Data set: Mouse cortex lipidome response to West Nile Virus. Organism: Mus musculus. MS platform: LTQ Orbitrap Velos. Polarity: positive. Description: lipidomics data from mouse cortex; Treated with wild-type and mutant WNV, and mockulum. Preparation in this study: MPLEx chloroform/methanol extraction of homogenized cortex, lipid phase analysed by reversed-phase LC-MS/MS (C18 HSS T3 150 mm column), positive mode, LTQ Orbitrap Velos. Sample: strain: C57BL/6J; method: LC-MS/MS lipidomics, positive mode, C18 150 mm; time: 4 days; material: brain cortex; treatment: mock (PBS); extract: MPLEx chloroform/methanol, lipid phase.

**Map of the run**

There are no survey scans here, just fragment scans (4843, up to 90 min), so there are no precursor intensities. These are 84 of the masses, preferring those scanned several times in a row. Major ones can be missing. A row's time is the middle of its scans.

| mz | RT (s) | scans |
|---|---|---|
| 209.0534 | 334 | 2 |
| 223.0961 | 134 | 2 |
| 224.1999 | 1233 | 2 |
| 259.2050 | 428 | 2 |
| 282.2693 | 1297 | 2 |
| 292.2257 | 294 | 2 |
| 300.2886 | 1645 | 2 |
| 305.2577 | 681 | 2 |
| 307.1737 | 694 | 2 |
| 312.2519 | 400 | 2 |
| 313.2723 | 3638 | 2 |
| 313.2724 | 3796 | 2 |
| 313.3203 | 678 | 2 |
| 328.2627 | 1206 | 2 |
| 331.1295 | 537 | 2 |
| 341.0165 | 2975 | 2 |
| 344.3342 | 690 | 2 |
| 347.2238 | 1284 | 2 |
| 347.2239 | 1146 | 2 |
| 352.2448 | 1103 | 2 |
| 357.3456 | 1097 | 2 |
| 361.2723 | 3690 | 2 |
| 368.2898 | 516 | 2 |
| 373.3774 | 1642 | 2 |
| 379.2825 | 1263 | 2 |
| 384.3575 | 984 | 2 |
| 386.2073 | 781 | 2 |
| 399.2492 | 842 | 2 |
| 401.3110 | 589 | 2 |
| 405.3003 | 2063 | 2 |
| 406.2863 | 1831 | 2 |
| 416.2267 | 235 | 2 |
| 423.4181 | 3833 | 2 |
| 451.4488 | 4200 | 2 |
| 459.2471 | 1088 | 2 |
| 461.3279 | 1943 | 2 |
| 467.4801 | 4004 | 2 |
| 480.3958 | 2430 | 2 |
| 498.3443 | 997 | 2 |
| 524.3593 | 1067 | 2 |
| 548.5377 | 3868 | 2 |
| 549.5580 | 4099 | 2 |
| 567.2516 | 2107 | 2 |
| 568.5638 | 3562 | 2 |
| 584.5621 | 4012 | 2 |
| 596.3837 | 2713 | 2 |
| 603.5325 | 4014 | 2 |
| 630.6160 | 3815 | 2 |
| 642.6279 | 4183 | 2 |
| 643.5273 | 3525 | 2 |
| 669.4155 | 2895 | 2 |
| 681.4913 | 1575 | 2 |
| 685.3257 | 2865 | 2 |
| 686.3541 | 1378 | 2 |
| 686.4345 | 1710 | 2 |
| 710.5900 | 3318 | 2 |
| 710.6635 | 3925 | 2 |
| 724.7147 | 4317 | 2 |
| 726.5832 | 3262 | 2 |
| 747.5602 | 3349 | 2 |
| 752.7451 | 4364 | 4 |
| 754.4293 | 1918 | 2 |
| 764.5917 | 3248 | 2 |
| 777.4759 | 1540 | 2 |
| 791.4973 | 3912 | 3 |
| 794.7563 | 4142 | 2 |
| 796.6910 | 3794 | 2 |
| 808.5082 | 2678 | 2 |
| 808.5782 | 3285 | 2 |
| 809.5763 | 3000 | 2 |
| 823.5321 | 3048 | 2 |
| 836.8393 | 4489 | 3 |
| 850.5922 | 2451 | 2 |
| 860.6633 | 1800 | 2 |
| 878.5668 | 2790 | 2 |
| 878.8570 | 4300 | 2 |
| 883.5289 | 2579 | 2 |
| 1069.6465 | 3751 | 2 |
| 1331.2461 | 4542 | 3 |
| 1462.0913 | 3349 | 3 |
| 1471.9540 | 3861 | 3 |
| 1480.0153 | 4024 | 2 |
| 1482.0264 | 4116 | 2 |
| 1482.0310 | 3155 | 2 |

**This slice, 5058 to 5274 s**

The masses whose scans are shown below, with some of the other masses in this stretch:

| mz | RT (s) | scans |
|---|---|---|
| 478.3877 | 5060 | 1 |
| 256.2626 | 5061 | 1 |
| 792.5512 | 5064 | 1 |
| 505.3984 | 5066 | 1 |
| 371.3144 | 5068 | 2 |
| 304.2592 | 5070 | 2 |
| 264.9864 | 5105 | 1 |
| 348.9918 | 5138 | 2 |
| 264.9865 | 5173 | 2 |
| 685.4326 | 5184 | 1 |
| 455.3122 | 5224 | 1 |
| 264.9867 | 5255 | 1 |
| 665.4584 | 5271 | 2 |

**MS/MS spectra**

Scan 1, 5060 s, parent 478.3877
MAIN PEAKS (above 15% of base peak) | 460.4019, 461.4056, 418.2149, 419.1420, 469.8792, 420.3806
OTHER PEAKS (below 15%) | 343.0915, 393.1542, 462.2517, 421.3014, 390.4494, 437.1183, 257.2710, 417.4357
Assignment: Best ion formula, uncertain: C29H52NO4+. A better scan would help confirm this. Some main peaks are unassigned, so the spectrum may be mixed.

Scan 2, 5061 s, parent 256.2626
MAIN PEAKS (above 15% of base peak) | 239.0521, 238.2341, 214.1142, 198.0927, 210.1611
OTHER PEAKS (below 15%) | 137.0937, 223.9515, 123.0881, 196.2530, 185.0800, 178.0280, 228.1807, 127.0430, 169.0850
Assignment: Best ion formula, uncertain: C16H34NO+. Some main peaks are unassigned, so the spectrum may be mixed.

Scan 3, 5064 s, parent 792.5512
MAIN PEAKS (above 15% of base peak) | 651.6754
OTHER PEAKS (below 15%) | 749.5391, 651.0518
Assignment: Best ion formula, uncertain: C45H79NO8P+. A better scan would help confirm this. Some main peaks are unassigned, so the spectrum may be mixed.

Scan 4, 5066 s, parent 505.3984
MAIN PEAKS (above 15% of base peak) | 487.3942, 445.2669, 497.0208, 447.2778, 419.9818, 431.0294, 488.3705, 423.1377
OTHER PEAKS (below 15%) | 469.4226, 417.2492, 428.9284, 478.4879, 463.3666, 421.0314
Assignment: Best ion formula, uncertain: C30H53N2O4+.

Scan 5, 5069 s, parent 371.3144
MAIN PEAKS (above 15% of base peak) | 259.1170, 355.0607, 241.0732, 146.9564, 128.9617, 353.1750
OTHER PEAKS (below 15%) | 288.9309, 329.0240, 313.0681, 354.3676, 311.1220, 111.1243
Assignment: Ion formula C22H43O4+; adduct and structure open. A better scan would help confirm this. Some main peaks are unassigned, so the spectrum may be mixed.

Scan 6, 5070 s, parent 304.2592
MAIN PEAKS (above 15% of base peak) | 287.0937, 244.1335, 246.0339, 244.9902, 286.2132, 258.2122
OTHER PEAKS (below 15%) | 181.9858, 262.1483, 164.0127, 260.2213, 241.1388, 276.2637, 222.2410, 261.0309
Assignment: Ion formula C18H35NNaO+; adduct and structure open. This ion alone may not settle the call. Some main peaks are unassigned, so the spectrum may be mixed.

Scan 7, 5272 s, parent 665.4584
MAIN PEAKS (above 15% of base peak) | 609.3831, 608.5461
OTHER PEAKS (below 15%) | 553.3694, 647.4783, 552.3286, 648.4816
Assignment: Best ion formula, uncertain: C42H64O4P+. What was isolated is the M+2 isotope of that ion.

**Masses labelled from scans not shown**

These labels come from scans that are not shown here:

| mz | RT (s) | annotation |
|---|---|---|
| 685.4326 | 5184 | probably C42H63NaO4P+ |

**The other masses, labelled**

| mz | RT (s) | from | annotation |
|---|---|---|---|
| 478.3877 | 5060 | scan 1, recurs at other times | tentatively C29H52NO4+ (the spectrum may be mixed) (perhaps background, or a peak's tail) |
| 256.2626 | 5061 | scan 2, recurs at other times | tentatively C16H34NO+ (the spectrum may be mixed) (perhaps background, or a peak's tail) |
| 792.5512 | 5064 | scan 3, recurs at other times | tentatively C45H79NO8P+ (the spectrum may be mixed) (perhaps background, or a peak's tail) |
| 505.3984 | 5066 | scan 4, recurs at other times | tentatively C30H53N2O4+ (perhaps background, or a peak's tail) |
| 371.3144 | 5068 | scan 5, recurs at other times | probably C22H43O4+ (the spectrum may be mixed) (perhaps background, or a peak's tail) |
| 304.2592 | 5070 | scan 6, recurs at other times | probably C18H35NNaO+ (the spectrum may be mixed) (perhaps background, or a peak's tail) |
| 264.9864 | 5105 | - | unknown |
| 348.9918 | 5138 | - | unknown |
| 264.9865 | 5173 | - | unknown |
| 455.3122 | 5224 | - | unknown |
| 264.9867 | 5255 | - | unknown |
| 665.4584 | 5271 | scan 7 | perhaps an isotope peak of C42H64O4P+ |